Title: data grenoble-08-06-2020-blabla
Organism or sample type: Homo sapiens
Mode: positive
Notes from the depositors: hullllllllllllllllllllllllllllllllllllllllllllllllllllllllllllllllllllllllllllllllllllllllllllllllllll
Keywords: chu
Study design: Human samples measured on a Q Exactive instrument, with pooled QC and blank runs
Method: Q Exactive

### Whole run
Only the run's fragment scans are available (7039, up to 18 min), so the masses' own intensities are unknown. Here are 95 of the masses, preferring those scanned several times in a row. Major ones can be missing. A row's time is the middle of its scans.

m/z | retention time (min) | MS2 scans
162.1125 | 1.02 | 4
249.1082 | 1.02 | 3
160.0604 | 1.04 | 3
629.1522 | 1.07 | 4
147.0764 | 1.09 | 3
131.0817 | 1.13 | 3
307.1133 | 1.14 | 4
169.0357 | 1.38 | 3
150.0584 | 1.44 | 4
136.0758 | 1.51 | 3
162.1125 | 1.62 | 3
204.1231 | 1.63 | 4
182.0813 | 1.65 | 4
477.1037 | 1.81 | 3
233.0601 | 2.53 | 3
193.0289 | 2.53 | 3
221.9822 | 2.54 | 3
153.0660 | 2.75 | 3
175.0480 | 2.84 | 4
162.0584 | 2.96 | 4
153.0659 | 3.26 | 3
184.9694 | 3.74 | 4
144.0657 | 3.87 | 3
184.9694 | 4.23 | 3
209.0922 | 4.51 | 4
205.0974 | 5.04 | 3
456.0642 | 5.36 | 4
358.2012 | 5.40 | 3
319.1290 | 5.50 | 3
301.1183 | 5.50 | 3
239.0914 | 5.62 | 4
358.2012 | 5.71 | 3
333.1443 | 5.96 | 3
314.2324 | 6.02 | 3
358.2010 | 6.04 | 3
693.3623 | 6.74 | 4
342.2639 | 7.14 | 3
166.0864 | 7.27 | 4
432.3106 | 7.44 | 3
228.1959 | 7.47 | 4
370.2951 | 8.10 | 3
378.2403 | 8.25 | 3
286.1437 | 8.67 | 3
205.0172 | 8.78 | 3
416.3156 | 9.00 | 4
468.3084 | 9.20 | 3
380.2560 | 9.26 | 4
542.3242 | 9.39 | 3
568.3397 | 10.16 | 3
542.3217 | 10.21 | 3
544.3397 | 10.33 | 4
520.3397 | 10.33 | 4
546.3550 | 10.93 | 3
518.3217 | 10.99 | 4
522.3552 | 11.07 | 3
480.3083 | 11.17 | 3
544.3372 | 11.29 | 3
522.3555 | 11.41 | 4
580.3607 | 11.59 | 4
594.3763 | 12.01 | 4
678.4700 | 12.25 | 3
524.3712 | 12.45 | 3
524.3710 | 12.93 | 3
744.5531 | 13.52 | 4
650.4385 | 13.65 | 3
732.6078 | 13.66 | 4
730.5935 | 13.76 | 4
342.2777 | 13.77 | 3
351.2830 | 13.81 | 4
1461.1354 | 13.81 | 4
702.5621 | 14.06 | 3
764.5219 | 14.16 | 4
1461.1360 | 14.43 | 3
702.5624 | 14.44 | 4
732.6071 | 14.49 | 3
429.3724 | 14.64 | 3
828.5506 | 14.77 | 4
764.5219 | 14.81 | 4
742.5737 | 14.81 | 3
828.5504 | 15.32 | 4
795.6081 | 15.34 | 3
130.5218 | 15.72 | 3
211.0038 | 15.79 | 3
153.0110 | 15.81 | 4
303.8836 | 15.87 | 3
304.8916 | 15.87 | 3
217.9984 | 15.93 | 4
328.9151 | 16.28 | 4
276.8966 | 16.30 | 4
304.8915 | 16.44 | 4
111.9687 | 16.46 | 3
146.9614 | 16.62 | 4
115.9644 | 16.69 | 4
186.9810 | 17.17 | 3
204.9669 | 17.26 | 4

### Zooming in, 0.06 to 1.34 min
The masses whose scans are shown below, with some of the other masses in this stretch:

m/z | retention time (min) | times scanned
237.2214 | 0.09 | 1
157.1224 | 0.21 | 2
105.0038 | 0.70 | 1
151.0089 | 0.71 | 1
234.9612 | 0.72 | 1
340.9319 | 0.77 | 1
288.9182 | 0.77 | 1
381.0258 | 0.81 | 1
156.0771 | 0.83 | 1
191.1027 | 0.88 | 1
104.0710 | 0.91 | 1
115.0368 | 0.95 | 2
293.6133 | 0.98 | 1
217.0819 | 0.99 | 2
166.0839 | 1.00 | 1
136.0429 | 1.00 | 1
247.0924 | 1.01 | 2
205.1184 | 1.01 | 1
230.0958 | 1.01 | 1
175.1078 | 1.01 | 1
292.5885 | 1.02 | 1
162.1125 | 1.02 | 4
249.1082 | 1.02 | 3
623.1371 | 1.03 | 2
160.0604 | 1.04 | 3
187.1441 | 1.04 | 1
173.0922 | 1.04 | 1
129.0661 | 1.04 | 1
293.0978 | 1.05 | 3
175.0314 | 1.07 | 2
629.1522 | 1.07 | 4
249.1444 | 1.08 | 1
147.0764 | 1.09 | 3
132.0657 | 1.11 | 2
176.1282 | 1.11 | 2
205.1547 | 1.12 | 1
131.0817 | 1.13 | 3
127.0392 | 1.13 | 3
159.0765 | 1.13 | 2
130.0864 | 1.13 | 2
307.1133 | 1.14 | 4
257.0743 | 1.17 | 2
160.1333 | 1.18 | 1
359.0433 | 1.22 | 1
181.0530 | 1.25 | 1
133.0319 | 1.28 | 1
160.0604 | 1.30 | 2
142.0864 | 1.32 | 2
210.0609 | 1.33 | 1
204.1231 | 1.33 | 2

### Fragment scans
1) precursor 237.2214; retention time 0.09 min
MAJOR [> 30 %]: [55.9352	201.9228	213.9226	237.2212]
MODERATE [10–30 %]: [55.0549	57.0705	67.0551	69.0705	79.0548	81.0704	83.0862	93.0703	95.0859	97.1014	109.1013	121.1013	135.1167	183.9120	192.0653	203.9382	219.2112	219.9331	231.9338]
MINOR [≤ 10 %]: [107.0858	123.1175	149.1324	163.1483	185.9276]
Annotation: Composition C16H29O+; not identified further. Some main peaks are unassigned, so the spectrum may be mixed.

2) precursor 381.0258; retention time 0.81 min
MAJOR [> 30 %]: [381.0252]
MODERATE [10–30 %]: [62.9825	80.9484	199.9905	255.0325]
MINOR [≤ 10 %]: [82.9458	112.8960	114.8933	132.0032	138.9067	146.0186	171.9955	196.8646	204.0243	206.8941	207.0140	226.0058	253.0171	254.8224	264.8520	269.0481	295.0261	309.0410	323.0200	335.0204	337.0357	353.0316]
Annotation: Best ion formula, uncertain: C14H10ClF4N2O4+.

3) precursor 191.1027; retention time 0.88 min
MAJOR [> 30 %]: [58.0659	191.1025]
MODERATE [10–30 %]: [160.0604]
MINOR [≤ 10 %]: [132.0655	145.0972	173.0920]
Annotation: C7H15N2O4+; most likely C7H14N2O4 as [M+H]+. No structure assigned. Likely class: Carboxylic acids and derivatives.
Fragment ions: 58.0659 C3H8N+ (C4H7NO4 lost); 132.0655 C5H10NO3+ (C2H5NO lost); 145.0972 C6H13N2O2+ (CH2O2 lost); 160.0604 C6H10NO4+ (CH5N lost); 173.0920 C7H13N2O3+ (H2O lost); 191.1025 C7H15N2O4+ (precursor)

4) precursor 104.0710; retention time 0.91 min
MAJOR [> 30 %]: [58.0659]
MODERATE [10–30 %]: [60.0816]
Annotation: C4H10NO2+; most likely C4H9NO2 as [M+H]+. No structure assigned.
Structure candidates for C4H9NO2 [M+H]+, most likely first: 2-aminobutyric acid, CCC(N)C(=O)O (0.16); Dimethylglycine, CN(C)CC(=O)O (0.04); N-Ethylglycine, CCNCC(=O)O (0.03); none of these (0.77)
Fragment ions: 58.0659 C3H8N+ (CH2O2 lost); 60.0816 C3H10N+ (CO2 lost)

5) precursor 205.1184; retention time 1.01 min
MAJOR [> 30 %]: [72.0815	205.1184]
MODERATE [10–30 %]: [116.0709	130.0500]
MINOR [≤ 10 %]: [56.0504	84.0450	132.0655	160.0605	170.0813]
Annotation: C8H17N2O4+; most likely C8H16N2O4 as [M+H]+. No structure assigned. Likely class: Carboxylic acids and derivatives.
Fragment ions: 72.0815 C4H10N+ (C4H7NO4 lost); 116.0709 C5H10NO2+ (C3H7NO2 lost); 130.0500 C5H8NO3+ (C3H9NO lost); 160.0605 C6H10NO4+ (C2H7N lost); 170.0813 C8H12NO3+ (H2O + NH3 lost); 205.1184 C8H17N2O4+ (precursor)

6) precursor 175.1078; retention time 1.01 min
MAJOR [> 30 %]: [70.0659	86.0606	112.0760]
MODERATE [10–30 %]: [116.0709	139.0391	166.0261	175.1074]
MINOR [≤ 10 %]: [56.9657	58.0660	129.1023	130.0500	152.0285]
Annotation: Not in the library, but it fragments like Citrulline (NC(=O)NCCCC(N)C(=O)O) offset by -0.9952 = +CH -N. Ion C7H15N2O3+, neutral C7H14N2O3. The scaffold is a hypothesis.
Fragment ions: 70.0659 C4H8N+ (C3H7NO3 lost); 86.0606 C4H8NO+ (C3H7NO2 lost); 112.0760 C6H10NO+ (CH5NO2 lost); 116.0709 C5H10NO2+ (C2H5NO lost); 129.1023 C6H13N2O+ (CH2O2 lost); 175.1074 C7H15N2O3+ (precursor)

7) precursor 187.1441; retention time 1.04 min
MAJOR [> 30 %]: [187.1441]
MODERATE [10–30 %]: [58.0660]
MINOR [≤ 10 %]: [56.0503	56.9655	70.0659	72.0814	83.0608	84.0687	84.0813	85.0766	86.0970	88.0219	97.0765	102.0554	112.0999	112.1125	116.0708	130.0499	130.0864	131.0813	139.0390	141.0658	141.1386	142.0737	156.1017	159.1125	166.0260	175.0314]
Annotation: Composition C9H19N2O2+; not identified further.
Fragment ions: 56.0503 C3H6N+ (C6H13NO2 lost); 58.0660 C3H8N+ (C6H11NO2 lost); 70.0659 C4H8N+ (C5H11NO2 lost); 72.0814 C4H10N+ (C5H9NO2 lost); 83.0608 C4H7N2+ (C5H12O2 lost); 84.0813 C5H10N+ (C4H9NO2 lost); 85.0766 C4H9N2+ (C5H10O2 lost); 86.0970 C5H12N+ (C4H7NO2 lost); 97.0765 C5H9N2+ (C4H10O2 lost); 102.0554 C4H8NO2+ (C5H11N lost); 130.0864 C6H12NO2+ (C3H7N lost); 131.0813 C5H11N2O2+ (C4H8 lost); 141.1386 C8H17N2+ (CH2O2 lost); 156.1017 C8H14NO2+ (CH5N lost); 159.1125 C7H15N2O2+ (C2H4 lost); 187.1441 C9H19N2O2+ (precursor)

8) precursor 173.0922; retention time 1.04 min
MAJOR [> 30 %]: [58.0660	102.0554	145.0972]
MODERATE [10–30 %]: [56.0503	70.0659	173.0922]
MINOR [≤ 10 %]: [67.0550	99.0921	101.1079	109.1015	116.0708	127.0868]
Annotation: C7H13N2O3+; most likely C7H12N2O3 as [M+H]+. No structure assigned. Likely class: Carboxylic acids and derivatives.
Structure candidates for C7H12N2O3 [M+H]+, most likely first: 2-(4-methyl-3-oxopiperazin-1-yl)acetic acid, CN1CCN(CC(=O)O)CC1=O (0.10); 2-(4-methyl-2-oxopiperazin-1-yl)acetic acid, CN1CCN(CC(=O)O)C(=O)C1 (0.07); 1,4-dimethyl-5-oxopiperazine-2-carboxylic acid, CN1CC(C(=O)O)N(C)CC1=O (0.07); none of these (0.76)
Fragment ions: 56.0503 C3H6N+ (C4H7NO3 lost); 58.0660 C3H8N+ (C4H5NO3 lost); 70.0659 C4H8N+ (C3H5NO3 lost); 99.0921 C5H11N2+ (C2H2O3 lost); 101.1079 C5H13N2+ (C2O3 lost); 102.0554 C4H8NO2+ (C3H5NO lost); 116.0708 C5H10NO2+ (C2H3NO lost); 127.0868 C6H11N2O+ (CH2O2 lost); 145.0972 C6H13N2O2+ (CO lost); 173.0922 C7H13N2O3+ (precursor)

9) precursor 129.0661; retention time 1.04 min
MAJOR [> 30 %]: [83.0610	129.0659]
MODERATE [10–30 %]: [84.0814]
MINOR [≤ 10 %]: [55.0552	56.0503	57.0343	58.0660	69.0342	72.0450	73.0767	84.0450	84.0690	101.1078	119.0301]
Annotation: Composition C5H9N2O2+; not identified further. Likely class: Carboxylic acids and derivatives.
Fragment ions: 56.0503 C3H6N+ (C2H3NO2 lost); 57.0343 C3H5O+ (C2H4N2O lost); 58.0660 C3H8N+ (C2HNO2 lost); 69.0342 C4H5O+ (CH4N2O lost); 72.0450 C3H6NO+ (C2H3NO lost); 73.0767 C3H9N2+ (C2O2 lost); 83.0610 C4H7N2+ (CH2O2 lost); 84.0450 C4H6NO+ (CH3NO lost); 129.0659 C5H9N2O2+ (precursor)

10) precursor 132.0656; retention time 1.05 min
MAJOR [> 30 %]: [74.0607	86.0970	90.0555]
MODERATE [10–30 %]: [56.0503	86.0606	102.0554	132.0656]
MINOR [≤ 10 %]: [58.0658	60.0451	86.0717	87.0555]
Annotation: C5H10NO3+; most likely C5H9NO3 as [M+H]+. No structure assigned. Likely class: Carboxylic acids and derivatives.
Structure candidates for C5H9NO3 [M+H]+, most likely first: N-acetylalanine, CC(=O)NC(C)C(=O)O (0.25); none of these (0.75)
Fragment ions: 56.0503 C3H6N+ (C2H4O3 lost); 60.0451 C2H6NO+ (C3H4O2 lost); 74.0607 C3H8NO+ (C2H2O2 lost); 86.0606 C4H8NO+ (CH2O2 lost); 90.0555 C3H8NO2+ (C2H2O lost); 102.0554 C4H8NO2+ (CH2O lost); 132.0656 C5H10NO3+ (precursor)

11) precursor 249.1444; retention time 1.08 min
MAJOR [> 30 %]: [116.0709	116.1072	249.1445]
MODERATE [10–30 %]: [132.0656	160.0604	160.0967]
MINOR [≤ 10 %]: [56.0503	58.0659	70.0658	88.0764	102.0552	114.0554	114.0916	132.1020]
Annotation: Composition C10H21N2O5+; not identified further. Likely class: Carboxylic acids and derivatives.
Fragment ions: 56.0503 C3H6N+ (C7H15NO5 lost); 70.0658 C4H8N+ (C6H13NO5 lost); 102.0552 C4H8NO2+ (C6H13NO3 lost); 114.0916 C6H12NO+ (C4H9NO4 lost); 116.0709 C5H10NO2+ (C5H11NO3 lost); 116.1072 C6H14NO+ (C4H7NO4 lost); 132.0656 C5H10NO3+ (C5H11NO2 lost); 132.1020 C6H14NO2+ (C4H7NO3 lost); 160.0604 C6H10NO4+ (C4H11NO lost); 160.0967 C7H14NO3+ (C3H7NO2 lost); 249.1445 C10H21N2O5+ (precursor)

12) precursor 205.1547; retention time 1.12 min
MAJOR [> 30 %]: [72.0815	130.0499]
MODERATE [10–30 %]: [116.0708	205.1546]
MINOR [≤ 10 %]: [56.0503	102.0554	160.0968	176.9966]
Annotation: Composition C9H21N2O3+; not identified further.
Fragment ions: 56.0503 C3H6N+ (C6H15NO3 lost); 72.0815 C4H10N+ (C5H11NO3 lost); 102.0554 C4H8NO2+ (C5H13NO lost); 116.0708 C5H10NO2+ (C4H11NO lost); 160.0968 C7H14NO3+ (C2H7N lost); 205.1546 C9H21N2O3+ (precursor)

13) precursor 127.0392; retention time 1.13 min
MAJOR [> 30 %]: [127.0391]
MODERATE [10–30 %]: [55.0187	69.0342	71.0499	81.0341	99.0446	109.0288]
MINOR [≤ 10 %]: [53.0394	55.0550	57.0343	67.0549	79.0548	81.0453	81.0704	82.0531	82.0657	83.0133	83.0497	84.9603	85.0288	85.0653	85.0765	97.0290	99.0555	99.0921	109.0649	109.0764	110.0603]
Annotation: Composition C6H7O3+; not identified further.
Fragment ions: 53.0394 C4H5+ (C2H2O3 lost); 55.0187 C3H3O+ (C3H4O2 lost); 55.0550 C4H7+ (C2O3 lost); 57.0343 C3H5O+ (C3H2O2 lost); 69.0342 C4H5O+ (C2H2O2 lost); 71.0499 C4H7O+ (C2O2 lost); 81.0341 C5H5O+ (CH2O2 lost); 83.0133 C4H3O2+ (C2H4O lost); 83.0497 C5H7O+ (CO2 lost); 85.0288 C4H5O2+ (C2H2O lost); 97.0290 C5H5O2+ (CH2O lost); 99.0446 C5H7O2+ (CO lost); 109.0288 C6H5O2+ (H2O lost); 127.0391 C6H7O3+ (precursor)

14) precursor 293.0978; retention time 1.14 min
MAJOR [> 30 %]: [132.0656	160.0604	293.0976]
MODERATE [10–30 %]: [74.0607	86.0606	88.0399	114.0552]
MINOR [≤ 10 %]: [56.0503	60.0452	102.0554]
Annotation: [M+H]+, C10H16N2O8, O=C(O)CN(CCN(CC(=O)O)CC(=O)O)CC(=O)O, EDTA [level 2] Isomers are not excluded. Class: Organic acids and derivatives > Carboxylic acids and derivatives.
Fragment ions: 56.0503 C3H6N+; 60.0452 C2H6NO+; 74.0607 C3H8NO+; 86.0606 C4H8NO+; 88.0399 C3H6NO2+; 102.0554 C4H8NO2+ (C6H9NO6 lost); 114.0552 C5H8NO2+ (C5H9NO6 lost); 132.0656 C5H10NO3+ (C5H7NO5 lost); 160.0604 C6H10NO4+ (piece *CCN(CC(=O)O)CC(=O)O); 293.0976 C10H17N2O8+ (precursor)

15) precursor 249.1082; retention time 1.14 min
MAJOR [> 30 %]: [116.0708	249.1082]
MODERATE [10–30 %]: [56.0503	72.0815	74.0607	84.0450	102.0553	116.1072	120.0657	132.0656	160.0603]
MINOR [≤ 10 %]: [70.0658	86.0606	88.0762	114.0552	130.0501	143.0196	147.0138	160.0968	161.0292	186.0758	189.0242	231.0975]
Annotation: C9H17N2O6+; most likely C9H16N2O6 as [M+H]+. No structure assigned.
Structure candidates for C9H16N2O6 [M+H]+, most likely first: gamma-glutamylthreonine, CC(O)C(NC(=O)CCC(N)C(=O)O)C(=O)O (0.30); none of these (0.70)
Fragment ions: 56.0503 C3H6N+ (C6H11NO6 lost); 70.0658 C4H8N+ (C5H9NO6 lost); 72.0815 C4H10N+ (C5H7NO6 lost); 74.0607 C3H8NO+ (C6H9NO5 lost); 84.0450 C4H6NO+ (C5H11NO5 lost); 102.0553 C4H8NO2+ (C5H9NO4 lost); 116.0708 C5H10NO2+ (C4H7NO4 lost); 116.1072 C6H14NO+ (C3H3NO5 lost); 120.0657 C4H10NO3+ (C5H7NO3 lost); 132.0656 C5H10NO3+ (C4H7NO3 lost); 160.0603 C6H10NO4+ (C3H7NO2 lost); 231.0975 C9H15N2O5+ (H2O lost); 249.1082 C9H17N2O6+ (precursor)

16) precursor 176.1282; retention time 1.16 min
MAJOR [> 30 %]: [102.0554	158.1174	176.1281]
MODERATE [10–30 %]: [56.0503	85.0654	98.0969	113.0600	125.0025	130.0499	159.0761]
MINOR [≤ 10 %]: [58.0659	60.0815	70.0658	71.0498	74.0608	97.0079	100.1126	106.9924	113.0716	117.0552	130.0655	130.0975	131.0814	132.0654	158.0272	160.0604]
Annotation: Composition C8H18NO3+; not identified further.
Fragment ions: 56.0503 C3H6N+ (C5H12O3 lost); 60.0815 C3H10N+ (C5H8O3 lost); 70.0658 C4H8N+ (C4H10O3 lost); 71.0498 C4H7O+ (C4H11NO2 lost); 74.0608 C3H8NO+ (C5H10O2 lost); 85.0654 C5H9O+ (C3H9NO2 lost); 98.0969 C6H12N+ (C2H6O3 lost); 100.1126 C6H14N+ (C2H4O3 lost); 102.0554 C4H8NO2+ (C4H10O lost); 113.0600 C6H9O2+; 117.0552 C5H9O3+ (C3H9N lost); 158.1174 C8H16NO2+ (H2O lost); 176.1281 C8H18NO3+ (precursor)

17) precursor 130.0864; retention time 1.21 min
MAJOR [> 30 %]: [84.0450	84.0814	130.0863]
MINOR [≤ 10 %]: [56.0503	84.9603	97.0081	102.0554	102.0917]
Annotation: Composition C6H12NO2+; not identified further.
Fragment ions: 56.0503 C3H6N+ (C3H6O2 lost); 84.0450 C4H6NO+ (C2H6O lost); 84.0814 C5H10N+ (CH2O2 lost); 102.0554 C4H8NO2+ (C2H4 lost); 102.0917 C5H12NO+ (CO lost); 130.0863 C6H12NO2+ (precursor)

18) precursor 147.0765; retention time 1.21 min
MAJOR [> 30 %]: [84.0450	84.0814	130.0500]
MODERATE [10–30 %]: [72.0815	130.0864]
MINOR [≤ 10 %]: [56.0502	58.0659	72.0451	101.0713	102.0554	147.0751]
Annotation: [M+H]+ of C5H10N2O3: Glutamine, NC(=O)CCC(N)C(=O)O. Likely class: Carboxylic acids and derivatives.
Structure candidates for C5H10N2O3 [M+H]+, most likely first: Glutamine, NC(=O)CCC(N)C(=O)O (0.92); none of these (0.08)
Fragment ions: 56.0502 C3H6N+ (C2H5NO3 lost); 58.0659 C3H8N+ (C2H3NO3 lost); 72.0451 C3H6NO+ (C2H5NO2 lost); 72.0815 C4H10N+ (CHNO3 lost); 84.0450 C4H6NO+ (CH5NO2 lost); 101.0713 C4H9N2O+ (CH2O2 lost); 102.0554 C4H8NO2+ (CH3NO lost); 130.0500 C5H8NO3+ (NH3 lost)

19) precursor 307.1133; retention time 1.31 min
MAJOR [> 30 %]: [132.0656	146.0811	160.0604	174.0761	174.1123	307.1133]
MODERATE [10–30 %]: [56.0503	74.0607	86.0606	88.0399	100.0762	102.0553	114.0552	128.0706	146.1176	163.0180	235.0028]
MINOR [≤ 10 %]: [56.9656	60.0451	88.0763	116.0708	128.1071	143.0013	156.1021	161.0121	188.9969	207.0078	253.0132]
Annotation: C11H19N2O8+; most likely C11H18N2O8 as [M+H]+. No structure assigned. Likely class: Carboxylic acids and derivatives.
Fragment ions: 56.0503 C3H6N+; 60.0451 C2H6NO+; 74.0607 C3H8NO+; 86.0606 C4H8NO+; 88.0399 C3H6NO2+; 88.0763 C4H10NO+; 100.0762 C5H10NO+; 102.0553 C4H8NO2+; 114.0552 C5H8NO2+ (C6H11NO6 lost); 116.0708 C5H10NO2+ (C6H9NO6 lost); 128.0706 C6H10NO2+ (C5H9NO6 lost); 128.1071 C7H14NO+ (C4H5NO7 lost); 132.0656 C5H10NO3+ (C6H9NO5 lost); 146.0811 C6H12NO3+ (C5H7NO5 lost); 146.1176 C7H16NO2+ (C4H3NO6 lost); 156.1021 C8H14NO2+ (C3H5NO6 lost); 160.0604 C6H10NO4+ (C5H9NO4 lost); 174.0761 C7H12NO4+ (C4H7NO4 lost); 174.1123 C8H16NO3+ (C3H3NO5 lost); 307.1133 C11H19N2O8+ (precursor)

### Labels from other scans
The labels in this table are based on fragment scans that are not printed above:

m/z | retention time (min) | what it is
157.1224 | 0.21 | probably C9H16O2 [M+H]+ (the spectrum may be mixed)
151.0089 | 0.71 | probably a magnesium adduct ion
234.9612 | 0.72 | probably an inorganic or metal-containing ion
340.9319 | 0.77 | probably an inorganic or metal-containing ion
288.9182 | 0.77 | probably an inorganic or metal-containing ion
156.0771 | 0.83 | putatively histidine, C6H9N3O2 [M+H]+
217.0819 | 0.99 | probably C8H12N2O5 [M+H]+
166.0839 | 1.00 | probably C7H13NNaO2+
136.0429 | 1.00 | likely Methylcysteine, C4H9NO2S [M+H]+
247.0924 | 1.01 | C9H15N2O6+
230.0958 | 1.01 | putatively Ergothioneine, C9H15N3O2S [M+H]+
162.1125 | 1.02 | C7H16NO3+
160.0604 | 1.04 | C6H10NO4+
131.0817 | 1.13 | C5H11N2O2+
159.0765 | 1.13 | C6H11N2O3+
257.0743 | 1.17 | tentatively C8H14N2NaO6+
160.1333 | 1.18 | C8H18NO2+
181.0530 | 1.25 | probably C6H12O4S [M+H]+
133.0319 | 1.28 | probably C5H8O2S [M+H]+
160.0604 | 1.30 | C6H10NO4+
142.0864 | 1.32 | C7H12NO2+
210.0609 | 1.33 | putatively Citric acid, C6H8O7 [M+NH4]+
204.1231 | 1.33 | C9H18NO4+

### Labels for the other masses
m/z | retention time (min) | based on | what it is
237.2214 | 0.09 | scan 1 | probably C16H29O+ (the spectrum may be mixed)
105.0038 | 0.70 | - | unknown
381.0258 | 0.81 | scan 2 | tentatively C14H10ClF4N2O4+
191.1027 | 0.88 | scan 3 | probably C7H14N2O4 [M+H]+
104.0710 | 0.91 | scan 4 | probably C4H9NO2 [M+H]+
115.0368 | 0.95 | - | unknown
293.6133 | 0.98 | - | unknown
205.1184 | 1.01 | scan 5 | probably C8H16N2O4 [M+H]+
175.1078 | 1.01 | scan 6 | C7H15N2O3+
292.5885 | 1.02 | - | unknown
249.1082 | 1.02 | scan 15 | probably C9H16N2O6 [M+H]+
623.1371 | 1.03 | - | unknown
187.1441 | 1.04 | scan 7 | C9H19N2O2+
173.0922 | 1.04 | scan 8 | probably C7H12N2O3 [M+H]+
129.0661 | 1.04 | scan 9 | C5H9N2O2+
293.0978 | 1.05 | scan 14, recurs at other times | putatively EDTA, C10H16N2O8 [M+H]+, usually a lab contaminant (perhaps background, or a peak's tail)
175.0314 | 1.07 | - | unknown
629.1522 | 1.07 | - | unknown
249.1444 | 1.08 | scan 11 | C10H21N2O5+
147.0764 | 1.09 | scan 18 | Glutamine, C5H10N2O3 [M+H]+
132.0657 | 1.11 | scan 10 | probably C5H9NO3 [M+H]+
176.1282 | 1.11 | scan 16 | C8H18NO3+
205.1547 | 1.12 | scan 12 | C9H21N2O3+
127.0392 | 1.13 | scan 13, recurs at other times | C6H7O3+ (perhaps background, or a peak's tail)
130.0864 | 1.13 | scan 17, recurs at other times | C6H12NO2+ (perhaps background, or a peak's tail)
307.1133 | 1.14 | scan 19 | probably C11H18N2O8 [M+H]+
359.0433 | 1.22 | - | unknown